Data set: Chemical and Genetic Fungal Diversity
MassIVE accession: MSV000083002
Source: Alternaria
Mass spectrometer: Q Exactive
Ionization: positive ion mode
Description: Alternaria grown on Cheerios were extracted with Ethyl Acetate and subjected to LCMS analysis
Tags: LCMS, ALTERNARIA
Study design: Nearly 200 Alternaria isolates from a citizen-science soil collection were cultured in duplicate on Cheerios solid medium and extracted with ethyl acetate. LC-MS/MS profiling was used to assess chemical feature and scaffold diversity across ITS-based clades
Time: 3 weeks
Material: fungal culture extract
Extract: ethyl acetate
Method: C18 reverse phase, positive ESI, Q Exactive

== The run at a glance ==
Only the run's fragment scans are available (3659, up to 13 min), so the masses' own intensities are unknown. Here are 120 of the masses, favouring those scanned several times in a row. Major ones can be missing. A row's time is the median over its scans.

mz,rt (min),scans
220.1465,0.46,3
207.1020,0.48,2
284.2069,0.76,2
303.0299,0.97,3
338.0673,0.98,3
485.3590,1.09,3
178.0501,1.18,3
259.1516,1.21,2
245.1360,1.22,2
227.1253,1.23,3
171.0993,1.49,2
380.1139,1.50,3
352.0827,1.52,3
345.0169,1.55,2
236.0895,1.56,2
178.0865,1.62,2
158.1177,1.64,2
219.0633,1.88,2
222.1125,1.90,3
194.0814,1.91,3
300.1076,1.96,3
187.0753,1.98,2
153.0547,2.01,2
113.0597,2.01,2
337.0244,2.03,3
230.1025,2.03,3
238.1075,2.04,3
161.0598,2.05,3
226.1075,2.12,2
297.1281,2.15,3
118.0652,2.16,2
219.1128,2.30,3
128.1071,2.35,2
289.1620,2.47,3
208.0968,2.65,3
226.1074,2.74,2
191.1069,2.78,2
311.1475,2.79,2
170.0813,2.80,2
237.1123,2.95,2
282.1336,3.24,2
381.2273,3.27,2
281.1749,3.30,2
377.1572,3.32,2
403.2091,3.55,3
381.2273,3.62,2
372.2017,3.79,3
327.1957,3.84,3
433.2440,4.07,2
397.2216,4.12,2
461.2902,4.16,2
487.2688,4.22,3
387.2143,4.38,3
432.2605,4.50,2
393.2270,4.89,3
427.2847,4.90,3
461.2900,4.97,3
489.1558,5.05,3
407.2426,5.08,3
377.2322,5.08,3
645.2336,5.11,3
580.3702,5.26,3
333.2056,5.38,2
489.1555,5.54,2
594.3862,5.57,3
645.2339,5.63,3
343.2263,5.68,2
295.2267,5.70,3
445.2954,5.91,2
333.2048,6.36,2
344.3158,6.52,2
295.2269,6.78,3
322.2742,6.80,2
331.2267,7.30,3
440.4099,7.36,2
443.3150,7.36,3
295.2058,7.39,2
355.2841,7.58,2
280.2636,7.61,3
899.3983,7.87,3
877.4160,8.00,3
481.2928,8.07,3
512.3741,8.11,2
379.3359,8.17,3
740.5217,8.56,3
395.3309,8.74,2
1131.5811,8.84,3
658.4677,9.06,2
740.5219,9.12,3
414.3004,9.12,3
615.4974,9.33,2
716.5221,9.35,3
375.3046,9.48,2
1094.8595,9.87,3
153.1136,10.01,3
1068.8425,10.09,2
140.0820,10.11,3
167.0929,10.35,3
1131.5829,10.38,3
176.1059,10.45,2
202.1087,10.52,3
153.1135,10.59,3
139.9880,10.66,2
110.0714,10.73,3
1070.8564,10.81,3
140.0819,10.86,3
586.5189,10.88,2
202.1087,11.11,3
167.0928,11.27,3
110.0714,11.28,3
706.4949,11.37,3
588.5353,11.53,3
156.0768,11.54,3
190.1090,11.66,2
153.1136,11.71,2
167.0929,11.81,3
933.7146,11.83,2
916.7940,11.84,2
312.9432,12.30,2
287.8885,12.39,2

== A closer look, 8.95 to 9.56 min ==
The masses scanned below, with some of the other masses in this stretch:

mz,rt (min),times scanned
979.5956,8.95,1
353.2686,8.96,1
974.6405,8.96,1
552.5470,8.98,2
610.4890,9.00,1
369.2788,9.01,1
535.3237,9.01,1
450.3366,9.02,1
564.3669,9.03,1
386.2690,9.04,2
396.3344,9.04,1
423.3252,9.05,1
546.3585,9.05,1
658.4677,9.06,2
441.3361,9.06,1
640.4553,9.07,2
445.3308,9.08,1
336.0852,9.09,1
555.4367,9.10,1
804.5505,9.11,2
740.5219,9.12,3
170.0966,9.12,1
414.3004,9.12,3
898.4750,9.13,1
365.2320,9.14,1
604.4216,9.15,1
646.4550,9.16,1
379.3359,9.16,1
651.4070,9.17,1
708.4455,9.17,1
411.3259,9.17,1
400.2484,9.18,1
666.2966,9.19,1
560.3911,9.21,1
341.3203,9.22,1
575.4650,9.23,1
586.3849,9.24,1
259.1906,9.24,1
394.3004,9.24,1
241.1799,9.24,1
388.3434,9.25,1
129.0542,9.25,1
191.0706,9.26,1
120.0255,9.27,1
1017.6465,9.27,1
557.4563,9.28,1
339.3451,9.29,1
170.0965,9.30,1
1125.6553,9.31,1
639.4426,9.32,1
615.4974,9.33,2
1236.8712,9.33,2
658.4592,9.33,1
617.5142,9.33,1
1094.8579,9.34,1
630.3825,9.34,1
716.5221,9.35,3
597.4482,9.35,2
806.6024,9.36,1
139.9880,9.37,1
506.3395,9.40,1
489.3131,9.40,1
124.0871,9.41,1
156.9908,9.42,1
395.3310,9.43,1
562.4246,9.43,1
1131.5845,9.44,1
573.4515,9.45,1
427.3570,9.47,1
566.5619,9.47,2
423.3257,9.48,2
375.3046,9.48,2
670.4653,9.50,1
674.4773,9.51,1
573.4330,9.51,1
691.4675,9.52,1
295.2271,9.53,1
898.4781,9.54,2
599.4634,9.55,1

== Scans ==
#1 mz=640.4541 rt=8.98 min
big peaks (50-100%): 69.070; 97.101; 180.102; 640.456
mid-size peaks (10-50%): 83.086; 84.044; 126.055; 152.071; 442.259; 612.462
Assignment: Low-mass fragments fit 152.071 C8H10NO2+, 126.055 C6H8NO2+, 97.101 C7H13+, 84.044 C4H6NO+, 83.086 C6H11+, 69.070 C5H9+.

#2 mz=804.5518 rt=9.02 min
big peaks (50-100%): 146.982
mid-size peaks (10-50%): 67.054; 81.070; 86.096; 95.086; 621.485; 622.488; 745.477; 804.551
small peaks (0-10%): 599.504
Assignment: A weak lead: PC 36:4, C44H80NO8P, [M+Na]+. Confidence 0.60.
Fragment ions:
- 67.054 = C5H7+
- 81.070 = C6H9+
- 86.096 = C5H12N+
- 95.086 = C7H11+
- 146.982 = C2H5NaO4P+
- 599.504 = C39H67O4+
- 745.477 = C41H71NaO8P+
- 804.551 = precursor

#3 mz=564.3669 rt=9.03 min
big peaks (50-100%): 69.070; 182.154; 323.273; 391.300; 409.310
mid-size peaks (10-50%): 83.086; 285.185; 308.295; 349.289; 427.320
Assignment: Low-mass fragments fit 83.086 C6H11+, 69.070 C5H9+. Formula candidates: C35H50NO5+, score 0.12.

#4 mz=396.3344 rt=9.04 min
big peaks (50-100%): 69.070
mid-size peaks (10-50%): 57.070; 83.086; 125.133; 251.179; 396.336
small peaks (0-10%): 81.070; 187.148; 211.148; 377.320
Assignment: Low-mass fragments fit 125.133 C9H17+, 83.086 C6H11+, 81.070 C6H9+, 69.070 C5H9+, 57.070 C4H9+.

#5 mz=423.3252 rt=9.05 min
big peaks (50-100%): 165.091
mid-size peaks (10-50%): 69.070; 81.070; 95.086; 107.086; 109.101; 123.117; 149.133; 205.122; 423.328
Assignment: Ion formula C29H43O2+; adduct and structure open. Confidence 1.00. Class: Prenol lipids.
Fragment ions:
- 69.070 = C5H9+
- 81.070 = C6H9+
- 95.086 = C7H11+
- 107.086 = C8H11+
- 109.101 = C8H13+
- 123.117 = C9H15+
- 149.133 = C11H17+
- 165.091 = C10H13O2+
- 205.122 = C13H17O2+
- 423.328 = precursor

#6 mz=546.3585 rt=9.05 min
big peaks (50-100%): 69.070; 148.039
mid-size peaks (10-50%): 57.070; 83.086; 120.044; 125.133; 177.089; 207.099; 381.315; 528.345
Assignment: Low-mass fragments fit 125.133 C9H17+, 83.086 C6H11+, 69.070 C5H9+, 57.070 C4H9+.

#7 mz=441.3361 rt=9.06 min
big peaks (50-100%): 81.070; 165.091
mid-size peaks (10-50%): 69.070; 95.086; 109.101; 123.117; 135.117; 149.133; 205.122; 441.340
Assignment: C29H45O3+; most likely C29H44O3 as [M+H]+. No structure assigned. Confidence 0.82. Class: Prenol lipids.
Possible structures for C29H44O3 [M+H]+ (probability):
- Vatiquinone, CC(C)=CCCC(C)=CCCC(C)=CCCC(C)(O)CCC1=C(C)C(=O)C(C)=C(C)C1=O 0.41
- 13'-hydroxy-alpha-tocotrienol, CC(=CCCC(C)=CCCC(C)=CCCC1(C)CCc2c(C)c(O)c(C)c(C)c2O1)CO 0.13
- CC(C)=CCCC(C)=CCCC(C)=CCCC1(C)CCc2c(CO)c(O)c(C)c(C)c2O1 0.06
- none of these 0.40
Fragment ions:
- 69.070 = C5H9+
- 81.070 = C6H9+
- 95.086 = C7H11+
- 109.101 = C8H13+
- 123.117 = C9H15+
- 135.117 = C10H15+
- 149.133 = C11H17+
- 165.091 = C10H13O2+
- 205.122 = C13H17O2+
- 441.340 = precursor

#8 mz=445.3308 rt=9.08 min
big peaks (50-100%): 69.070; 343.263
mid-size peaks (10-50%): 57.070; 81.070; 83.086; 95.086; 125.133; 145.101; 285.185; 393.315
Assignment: C28H45O4+; most likely C28H44O4 as [M+H]+. No structure assigned. Confidence 0.82.
Fragment ions:
- 57.070 = C4H9+
- 69.070 = C5H9+
- 81.070 = C6H9+
- 83.086 = C6H11+
- 95.086 = C7H11+
- 125.133 = C9H17+
- 145.101 = C11H13+
- 285.185 = C19H25O2+
- 343.263 = C23H35O2+

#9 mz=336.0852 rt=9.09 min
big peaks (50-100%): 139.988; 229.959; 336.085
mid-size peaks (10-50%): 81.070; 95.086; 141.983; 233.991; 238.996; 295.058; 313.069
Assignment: Low-mass fragments fit 95.086 C7H11+, 81.070 C6H9+.

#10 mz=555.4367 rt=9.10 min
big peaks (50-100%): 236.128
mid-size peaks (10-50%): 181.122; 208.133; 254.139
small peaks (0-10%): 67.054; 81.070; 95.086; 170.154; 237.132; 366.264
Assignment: Formula candidates: C31H59N2O6+, score 0.81. The first would be C31H55NO6 as [M+NH4]+. Assuming C31H59N2O6+: fragment formulas: 366.264 C21H36NO4+, 254.139 C13H20NO4+, 236.128 C13H18NO3+, 208.133 C12H18NO2+, 181.122 C11H17O2+, 170.154 C10H20NO+, 95.086 C7H11+, 81.070 C6H9+, 67.054 C5H7+.

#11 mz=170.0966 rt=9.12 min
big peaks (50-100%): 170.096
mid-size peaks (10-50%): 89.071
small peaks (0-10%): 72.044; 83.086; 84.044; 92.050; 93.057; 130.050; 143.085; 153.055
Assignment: Ion formula C12H12N+; adduct and structure open.

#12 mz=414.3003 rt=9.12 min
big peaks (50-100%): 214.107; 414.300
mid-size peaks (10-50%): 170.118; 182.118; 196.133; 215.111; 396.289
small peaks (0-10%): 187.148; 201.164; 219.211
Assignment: C26H40NO3+; most likely C26H39NO3 as [M+H]+. No structure assigned.

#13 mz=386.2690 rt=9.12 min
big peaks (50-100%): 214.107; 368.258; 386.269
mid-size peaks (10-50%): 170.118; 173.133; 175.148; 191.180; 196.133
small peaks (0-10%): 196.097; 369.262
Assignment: C24H36NO3+; most likely C24H35NO3 as [M+H]+. No structure assigned. Confidence 0.92.
Fragment ions:
- 170.118 = C9H16NO2+
- 173.133 = C13H17+
- 175.148 = C13H19+
- 191.180 = C14H23+
- 196.097 = C10H14NO3+
- 196.133 = C11H18NO2+
- 368.258 = C24H34NO2+
- 386.269 = precursor

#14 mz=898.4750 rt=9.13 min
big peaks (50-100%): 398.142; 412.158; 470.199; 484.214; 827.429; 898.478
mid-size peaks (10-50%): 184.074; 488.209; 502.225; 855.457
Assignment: No confident match or formula.

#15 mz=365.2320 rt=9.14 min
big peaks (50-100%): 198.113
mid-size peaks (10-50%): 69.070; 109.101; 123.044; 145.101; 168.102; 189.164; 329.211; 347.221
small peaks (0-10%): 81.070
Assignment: C21H33O5+; most likely C21H32O5 as [M+H]+. No structure assigned.

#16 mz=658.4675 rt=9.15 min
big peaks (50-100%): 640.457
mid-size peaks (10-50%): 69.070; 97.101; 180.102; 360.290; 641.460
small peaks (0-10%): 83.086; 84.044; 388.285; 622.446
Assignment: Best ion formula, uncertain: C39H64NO7+. Confidence 0.77.
Fragment ions:
- 69.070 = C5H9+
- 83.086 = C6H11+
- 84.044 = C4H6NO+
- 97.101 = C7H13+
- 180.102 = C10H14NO2+
- 360.290 = C23H38NO2+
- 388.285 = C24H38NO3+
- 622.446 = C39H60NO5+
- 640.457 = C39H62NO6+

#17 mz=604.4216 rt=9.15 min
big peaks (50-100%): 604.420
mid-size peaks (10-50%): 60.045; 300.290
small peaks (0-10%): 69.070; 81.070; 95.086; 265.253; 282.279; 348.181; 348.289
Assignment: Best ion formula, uncertain: C35H58NO7+. Confidence 0.86.
Fragment ions:
- 60.045 = C2H6NO+
- 69.070 = C5H9+
- 81.070 = C6H9+
- 95.086 = C7H11+
- 265.253 = C18H33O+
- 282.279 = C18H36NO+
- 300.290 = C18H38NO2+
- 348.181 = C19H26NO5+
- 348.289 = C22H38NO2+
- 604.420 = precursor

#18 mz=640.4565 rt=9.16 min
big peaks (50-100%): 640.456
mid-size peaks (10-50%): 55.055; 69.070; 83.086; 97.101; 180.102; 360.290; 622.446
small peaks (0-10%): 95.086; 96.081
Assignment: Best ion formula, uncertain: C39H62NO6+. Confidence 0.80.
Fragment ions:
- 55.055 = C4H7+
- 69.070 = C5H9+
- 83.086 = C6H11+
- 95.086 = C7H11+
- 96.081 = C6H10N+
- 97.101 = C7H13+
- 180.102 = C10H14NO2+
- 360.290 = C23H38NO2+
- 622.446 = C39H60NO5+
- 640.456 = precursor

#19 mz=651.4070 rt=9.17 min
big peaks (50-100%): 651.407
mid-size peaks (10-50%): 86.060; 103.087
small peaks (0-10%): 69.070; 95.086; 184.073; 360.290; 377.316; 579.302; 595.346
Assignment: Neutral losses: C4H8 to 595.346. Low-mass fragments fit 103.087 C4H11N2O+, 95.086 C7H11+, 86.060 C4H8NO+, 69.070 C5H9+. Formula candidates: C32H55N6O8+, score 0.10.

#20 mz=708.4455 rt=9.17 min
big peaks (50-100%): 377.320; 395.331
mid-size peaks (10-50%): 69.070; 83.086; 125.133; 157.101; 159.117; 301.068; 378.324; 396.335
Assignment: Best ion formula, uncertain: C40H63NNaO8+. Another ion of the same compound would help confirm this. Confidence 0.64.
Fragment ions:
- 69.070 = C5H9+
- 83.086 = C6H11+
- 125.133 = C9H17+
- 157.101 = C12H13+
- 159.117 = C12H15+
- 301.068 = C14H14NaO6+
- 377.320 = C28H41+
- 395.331 = C28H43O+

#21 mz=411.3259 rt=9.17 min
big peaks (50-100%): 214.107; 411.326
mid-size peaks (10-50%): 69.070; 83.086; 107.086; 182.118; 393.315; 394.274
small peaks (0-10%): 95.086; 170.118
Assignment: Ion formula C28H43O2+; adduct and structure open. This scan alone may not settle the call. Confidence 0.98.
Possible structures for C28H44O3 [M+H-H2O]+ (probability):
- Ergosterol peroxide, CC(C)C(C)C=CC(C)C1CCC2C1(C)CCC1C23C=CC2(CC(O)CCC12C)OO3 0.08
- CC(C)C(C)C=CC(C)C1CCC2C(=CC3OOCC4=C3CC(O)CC4)CCCC21C 0.04
- none of these 0.88
Fragment ions:
- 69.070 = C5H9+
- 83.086 = C6H11+
- 95.086 = C7H11+
- 107.086 = C8H11+
- 393.315 = C28H41O+
- 411.326 = precursor

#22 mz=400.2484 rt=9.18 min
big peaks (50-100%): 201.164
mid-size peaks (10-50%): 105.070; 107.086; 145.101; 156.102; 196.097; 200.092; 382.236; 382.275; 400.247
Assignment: C24H34NO4+; most likely C24H33NO4 as [M+H]+. No structure assigned. Confidence 0.98.
Possible structures for C24H33NO4 [M+H]+ (probability):
- CC=CC=CC1C=CC2CC(C)CCC2C1(C)C(=O)C1C(=O)NC(C(C)O)C1=O 0.17
- CC=CC=CC1C=CC2CC(C)CCC2C1(C)C(=O)C1=C(O)C(CO)N(C)C1=O (in silico) 0.07
- none of these 0.76
Fragment ions:
- 105.070 = C8H9+
- 107.086 = C8H11+
- 145.101 = C11H13+
- 156.102 = C8H14NO2+
- 196.097 = C10H14NO3+
- 200.092 = C9H14NO4+
- 201.164 = C15H21+
- 400.247 = precursor

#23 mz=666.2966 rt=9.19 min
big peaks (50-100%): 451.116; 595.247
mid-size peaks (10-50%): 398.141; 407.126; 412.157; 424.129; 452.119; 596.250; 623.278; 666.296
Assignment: No annotation.

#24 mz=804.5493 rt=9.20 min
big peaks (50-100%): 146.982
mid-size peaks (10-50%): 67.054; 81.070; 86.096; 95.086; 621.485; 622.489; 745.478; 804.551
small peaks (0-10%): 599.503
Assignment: A weak lead: PC 36:4, C44H80NO8P, [M+Na]+. Confidence 0.60.
Fragment ions:
- 67.054 = C5H7+
- 81.070 = C6H9+
- 86.096 = C5H12N+
- 95.086 = C7H11+
- 146.982 = C2H5NaO4P+
- 745.478 = C41H71NaO8P+
- 804.551 = precursor

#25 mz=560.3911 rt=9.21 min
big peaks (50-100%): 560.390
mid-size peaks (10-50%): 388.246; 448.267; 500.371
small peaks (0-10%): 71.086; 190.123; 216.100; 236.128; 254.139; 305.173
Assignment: C31H55NNaO6+; most likely C31H55NO6 as [M+Na]+. No structure assigned. This scan alone may not settle the call. Confidence 0.72.
Fragment ions:
- 71.086 = C5H11+
- 190.123 = C12H16NO+
- 216.100 = C11H15NNaO2+
- 236.128 = C13H18NO3+
- 254.139 = C13H20NO4+
- 305.173 = C16H26NaO4+
- 388.246 = C21H35NNaO4+
- 448.267 = C23H39NNaO6+
- 500.371 = C29H51NNaO4+
- 560.390 = precursor

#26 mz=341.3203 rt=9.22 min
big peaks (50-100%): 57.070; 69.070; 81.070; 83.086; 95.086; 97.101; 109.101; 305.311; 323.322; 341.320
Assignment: Ion formula C25H41+; adduct and structure open. This scan alone may not settle the call. Confidence 0.96.
Fragment ions:
- 57.070 = C4H9+
- 69.070 = C5H9+
- 81.070 = C6H9+
- 83.086 = C6H11+
- 95.086 = C7H11+
- 97.101 = C7H13+
- 109.101 = C8H13+
- 341.320 = precursor

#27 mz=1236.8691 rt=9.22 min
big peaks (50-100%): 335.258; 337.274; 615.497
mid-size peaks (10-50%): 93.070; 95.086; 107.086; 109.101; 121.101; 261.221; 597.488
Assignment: Low-mass fragments fit 121.101 C9H13+, 109.101 C8H13+, 107.086 C8H11+, 95.086 C7H11+, 93.070 C7H9+.

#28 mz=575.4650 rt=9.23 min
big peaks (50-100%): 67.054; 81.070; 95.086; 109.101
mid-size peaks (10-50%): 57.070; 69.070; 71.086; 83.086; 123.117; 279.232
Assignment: Best ion formula, uncertain: C36H63O5+.
Fragment ions:
- 57.070 = C4H9+
- 67.054 = C5H7+
- 69.070 = C5H9+
- 71.086 = C5H11+
- 81.070 = C6H9+
- 83.086 = C6H11+
- 95.086 = C7H11+
- 109.101 = C8H13+
- 123.117 = C9H15+
- 279.232 = C18H31O2+

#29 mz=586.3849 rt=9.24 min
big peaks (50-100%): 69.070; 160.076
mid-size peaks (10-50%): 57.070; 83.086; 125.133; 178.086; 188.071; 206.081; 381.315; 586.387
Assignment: Low-mass fragments fit 125.133 C9H17+, 83.086 C6H11+, 69.070 C5H9+, 57.070 C4H9+. Formula candidates: C33H52N3O6+, score 0.40; C29H58NNaO7P+, score 0.09.

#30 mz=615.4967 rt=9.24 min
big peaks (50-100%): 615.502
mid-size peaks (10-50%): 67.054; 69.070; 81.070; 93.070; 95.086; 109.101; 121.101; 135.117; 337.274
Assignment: Ion formula C39H67O5+; adduct and structure open. Confidence 0.99. Class: Glycerolipids.
Fragment ions:
- 67.054 = C5H7+
- 69.070 = C5H9+
- 81.070 = C6H9+
- 93.070 = C7H9+
- 95.086 = C7H11+
- 109.101 = C8H13+
- 121.101 = C9H13+
- 135.117 = C10H15+
- 337.274 = C21H37O3+
- 615.502 = precursor

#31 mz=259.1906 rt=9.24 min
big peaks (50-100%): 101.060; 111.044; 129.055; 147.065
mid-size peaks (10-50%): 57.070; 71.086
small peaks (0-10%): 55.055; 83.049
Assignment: [M+H]+ of C14H26O4; probably Mono(2-ethylhexyl) adipate, CCCCC(CC)COC(=O)CCCCC(=O)O or a near isomer. Confidence 0.83. Class: Fatty Acyls.
Possible structures for C14H26O4 [M+H]+ (probability):
- Mono(2-ethylhexyl) adipate, CCCCC(CC)COC(=O)CCCCC(=O)O 0.40
- Diisobutyl adipate, CC(C)COC(=O)CCCCC(=O)OCC(C)C 0.04
- none of these 0.56
Fragment ions:
- 55.055 = C4H7+
- 57.070 = C4H9+
- 71.086 = C5H11+
- 83.049 = C5H7O+
- 101.060 = C5H9O2+
- 111.044 = C6H7O2+
- 129.055 = C6H9O3+
- 147.065 = C6H11O4+

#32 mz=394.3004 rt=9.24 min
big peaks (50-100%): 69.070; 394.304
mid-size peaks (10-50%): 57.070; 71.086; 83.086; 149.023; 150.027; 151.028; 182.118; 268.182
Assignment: Low-mass fragments fit 83.086 C6H11+, 71.086 C5H11+, 69.070 C5H9+, 57.070 C4H9+.

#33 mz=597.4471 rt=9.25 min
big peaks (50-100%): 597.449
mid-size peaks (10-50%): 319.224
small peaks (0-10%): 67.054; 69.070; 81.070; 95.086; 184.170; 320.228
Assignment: Best ion formula, uncertain: C36H62NaO5+. Confidence 0.66.
Possible structures for C36H62O5 [M+Na]+ (probability):
- CCC=CCC=CCC(O)CCCCCCCCC(=O)OC(CC=CCC=CCC)CCCCCCCCC(=O)O 0.09
- CCCCCC1OC1CC=CCCCCCCCC(=O)OC(=O)CCCCCCCC=CCC1OC1CCCCC (in silico) 0.07
- CCC=CCCC(O)CC=CCCCCCCCC(=O)OC(CC=CCCCCCCCC(=O)O)CCC=CCC 0.03
- none of these 0.81
Fragment ions:
- 67.054 = C5H7+
- 69.070 = C5H9+
- 81.070 = C6H9+
- 95.086 = C7H11+
- 319.224 = C18H32NaO3+
- 597.449 = precursor

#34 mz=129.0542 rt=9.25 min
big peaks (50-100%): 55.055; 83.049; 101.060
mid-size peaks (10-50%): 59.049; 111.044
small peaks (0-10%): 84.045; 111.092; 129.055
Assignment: Ion formula C6H9O3+; adduct and structure open. Confidence 1.00. Class: Lactones.
Fragment ions:
- 55.055 = C4H7+
- 59.049 = C3H7O+
- 83.049 = C5H7O+
- 101.060 = C5H9O2+
- 111.044 = C6H7O2+
- 129.055 = precursor

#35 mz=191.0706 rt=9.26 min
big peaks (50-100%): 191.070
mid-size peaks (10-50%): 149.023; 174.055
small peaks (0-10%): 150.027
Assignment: Probably not a sample metabolite as such: calcium adduct ion, CaC5H15N2O3+. This scan alone may not settle the call. Confidence 0.73.

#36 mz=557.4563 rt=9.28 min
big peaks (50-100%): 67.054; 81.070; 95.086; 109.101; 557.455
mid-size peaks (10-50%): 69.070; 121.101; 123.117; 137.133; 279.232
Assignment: Ion formula C36H61O4+; adduct and structure open. Confidence 1.00. Class: Fatty Acyls.
Fragment ions:
- 67.054 = C5H7+
- 69.070 = C5H9+
- 81.070 = C6H9+
- 95.086 = C7H11+
- 109.101 = C8H13+
- 121.101 = C9H13+
- 123.117 = C9H15+
- 137.133 = C10H17+
- 279.232 = C18H31O2+
- 557.455 = precursor

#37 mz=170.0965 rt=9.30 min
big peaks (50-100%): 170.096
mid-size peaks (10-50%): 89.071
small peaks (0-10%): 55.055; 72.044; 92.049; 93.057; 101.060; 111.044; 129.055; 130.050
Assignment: Ion formula C12H12N+; adduct and structure open.

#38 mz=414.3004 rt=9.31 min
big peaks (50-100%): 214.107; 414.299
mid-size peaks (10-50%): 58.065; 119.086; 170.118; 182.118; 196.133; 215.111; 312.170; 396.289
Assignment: C26H40NO3+; most likely C26H39NO3 as [M+H]+. No structure assigned.

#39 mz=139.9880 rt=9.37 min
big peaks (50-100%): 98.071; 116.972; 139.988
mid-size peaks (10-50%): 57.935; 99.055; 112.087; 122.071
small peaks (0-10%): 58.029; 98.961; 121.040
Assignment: Unassigned.

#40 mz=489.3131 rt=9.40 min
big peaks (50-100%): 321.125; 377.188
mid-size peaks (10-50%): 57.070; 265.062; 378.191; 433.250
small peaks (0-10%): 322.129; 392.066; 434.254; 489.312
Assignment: C29H46O4P+; most likely C29H45O4P as [M+H]+. No structure assigned. Confidence 0.96. Class: Organic phosphoric acids and derivatives.
Fragment ions:
- 57.070 = C4H9+
- 265.062 = C13H14O4P+
- 321.125 = C17H22O4P+
- 377.188 = C21H30O4P+
- 433.250 = C25H38O4P+
- 489.312 = precursor

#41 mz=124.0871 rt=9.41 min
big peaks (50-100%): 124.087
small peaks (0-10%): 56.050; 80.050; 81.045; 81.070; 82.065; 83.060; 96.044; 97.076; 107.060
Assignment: Ion formula C6H10N3+; adduct and structure open. Confidence 1.00. Class: Diazines.
Fragment ions:
- 56.050 = C3H6N+
- 80.050 = C5H6N+
- 81.045 = C4H5N2+
- 82.065 = C5H8N+
- 83.060 = C4H7N2+
- 97.076 = C5H9N2+
- 107.060 = C6H7N2+
- 124.087 = precursor

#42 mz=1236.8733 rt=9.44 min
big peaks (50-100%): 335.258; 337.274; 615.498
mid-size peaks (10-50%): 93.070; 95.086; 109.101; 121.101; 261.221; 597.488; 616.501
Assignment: Low-mass fragments fit 121.101 C9H13+, 109.101 C8H13+, 95.086 C7H11+, 93.070 C7H9+.

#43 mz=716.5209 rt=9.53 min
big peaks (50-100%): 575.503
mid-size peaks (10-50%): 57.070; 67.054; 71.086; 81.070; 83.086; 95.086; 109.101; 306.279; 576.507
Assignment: Fragments are those of a phosphatidylethanolamine. Mass fits PE 34:2, C39H74NO8P, as [M+H]+.
Fragment ions:
- 57.070 = C4H9+
- 67.054 = C5H7+
- 71.086 = C5H11+
- 81.070 = C6H9+
- 83.086 = C6H11+
- 95.086 = C7H11+
- 109.101 = C8H13+
- 306.279 = C20H36NO+
- 575.503 = C37H67O4+

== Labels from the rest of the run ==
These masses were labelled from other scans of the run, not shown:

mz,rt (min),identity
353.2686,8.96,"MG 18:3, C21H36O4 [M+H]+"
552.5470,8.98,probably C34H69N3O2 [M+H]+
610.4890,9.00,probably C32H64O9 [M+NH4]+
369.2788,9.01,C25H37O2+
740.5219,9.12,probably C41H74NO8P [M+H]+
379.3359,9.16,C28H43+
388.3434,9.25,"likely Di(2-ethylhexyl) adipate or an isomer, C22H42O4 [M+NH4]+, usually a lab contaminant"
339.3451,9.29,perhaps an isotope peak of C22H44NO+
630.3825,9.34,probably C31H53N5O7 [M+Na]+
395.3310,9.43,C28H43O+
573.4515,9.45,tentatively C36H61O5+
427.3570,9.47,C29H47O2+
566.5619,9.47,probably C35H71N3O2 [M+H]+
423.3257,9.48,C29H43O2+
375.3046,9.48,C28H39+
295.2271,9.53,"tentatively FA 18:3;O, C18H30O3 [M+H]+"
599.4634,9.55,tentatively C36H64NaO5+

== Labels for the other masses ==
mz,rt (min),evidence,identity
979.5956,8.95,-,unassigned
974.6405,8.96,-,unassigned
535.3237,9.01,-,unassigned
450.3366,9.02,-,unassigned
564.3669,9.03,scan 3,unassigned
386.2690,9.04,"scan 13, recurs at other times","probably C24H35NO3 [M+H]+ (perhaps background, or a peak's tail)"
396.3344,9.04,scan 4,unassigned
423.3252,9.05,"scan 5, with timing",probably [M+H-H2O]+ of the molecule that gives 441.3361 (C29H44O3)
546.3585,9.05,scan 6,unassigned
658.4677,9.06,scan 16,tentatively C39H64NO7+
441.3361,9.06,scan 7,probably C29H44O3 [M+H]+
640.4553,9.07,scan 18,tentatively C39H62NO6+
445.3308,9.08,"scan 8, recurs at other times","probably C28H44O4 [M+H]+ (perhaps background, or a peak's tail)"
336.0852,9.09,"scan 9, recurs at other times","unassigned (perhaps background, or a peak's tail)"
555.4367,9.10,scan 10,unassigned
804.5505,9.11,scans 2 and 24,"tentatively PC 36:4, C44H80NO8P [M+Na]+"
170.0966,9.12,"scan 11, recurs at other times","probably C12H12N+ (perhaps background, or a peak's tail)"
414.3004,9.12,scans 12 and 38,probably C26H39NO3 [M+H]+
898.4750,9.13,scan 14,unassigned
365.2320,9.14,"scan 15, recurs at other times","probably C21H32O5 [M+H]+ (perhaps background, or a peak's tail)"
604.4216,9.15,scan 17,tentatively C35H58NO7+
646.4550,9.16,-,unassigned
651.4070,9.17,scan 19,unassigned
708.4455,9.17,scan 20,tentatively C40H63NNaO8+
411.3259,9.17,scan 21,probably C28H43O2+
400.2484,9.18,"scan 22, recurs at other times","probably C24H33NO4 [M+H]+ (perhaps background, or a peak's tail)"
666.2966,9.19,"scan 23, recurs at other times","unassigned (perhaps background, or a peak's tail)"
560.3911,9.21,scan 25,probably C31H55NO6 [M+Na]+
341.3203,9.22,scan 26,probably C25H41+
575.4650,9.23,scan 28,tentatively C36H63O5+
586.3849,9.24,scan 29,unassigned
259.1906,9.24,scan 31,"likely Mono(2-ethylhexyl) adipate or an isomer, C14H26O4 [M+H]+, usually a lab contaminant"
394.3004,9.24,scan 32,unassigned
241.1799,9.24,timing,"probably [M+H-H2O]+ of the molecule that gives 259.1906 (likely Mono(2-ethylhexyl) adipate or an isomer), usually a lab contaminant"
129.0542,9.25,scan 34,C6H9O3+
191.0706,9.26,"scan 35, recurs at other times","probably a calcium adduct ion (perhaps background, or a peak's tail)"
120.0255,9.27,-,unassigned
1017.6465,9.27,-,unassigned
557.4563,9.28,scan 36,C36H61O4+
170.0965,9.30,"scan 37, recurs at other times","probably C12H12N+ (perhaps background, or a peak's tail)"
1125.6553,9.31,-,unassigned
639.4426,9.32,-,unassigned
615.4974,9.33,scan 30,C39H67O5+
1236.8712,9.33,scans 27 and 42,unassigned
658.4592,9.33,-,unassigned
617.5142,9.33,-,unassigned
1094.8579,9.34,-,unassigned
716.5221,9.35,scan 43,"PE 34:2, C39H74NO8P [M+H]+"
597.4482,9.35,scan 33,tentatively C36H62NaO5+
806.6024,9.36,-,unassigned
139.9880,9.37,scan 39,unassigned
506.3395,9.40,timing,probably [M+NH4]+ of the molecule that gives 489.3131 (C29H45O4P)
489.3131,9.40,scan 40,probably C29H45O4P [M+H]+
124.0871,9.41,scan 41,C6H10N3+
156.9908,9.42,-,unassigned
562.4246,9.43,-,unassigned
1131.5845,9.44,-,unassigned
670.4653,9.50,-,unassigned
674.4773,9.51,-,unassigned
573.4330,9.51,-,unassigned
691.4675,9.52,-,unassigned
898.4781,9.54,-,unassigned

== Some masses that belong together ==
- At 9.06 min, 2 masses probably come from one molecule, C29H44O3: 441.3361 [M+H]+ and 423.3252 [M+H-H2O]+.
- At 9.24 min, 2 masses probably come from one molecule, likely Mono(2-ethylhexyl) adipate or an isomer (C14H26O4), usually a lab contaminant: 259.1906 [M+H]+ and 241.1799 [M+H-H2O]+.
- At 9.40 min, 2 masses probably come from one molecule, C29H45O4P: 489.3131 [M+H]+ and 506.3395 [M+NH4]+.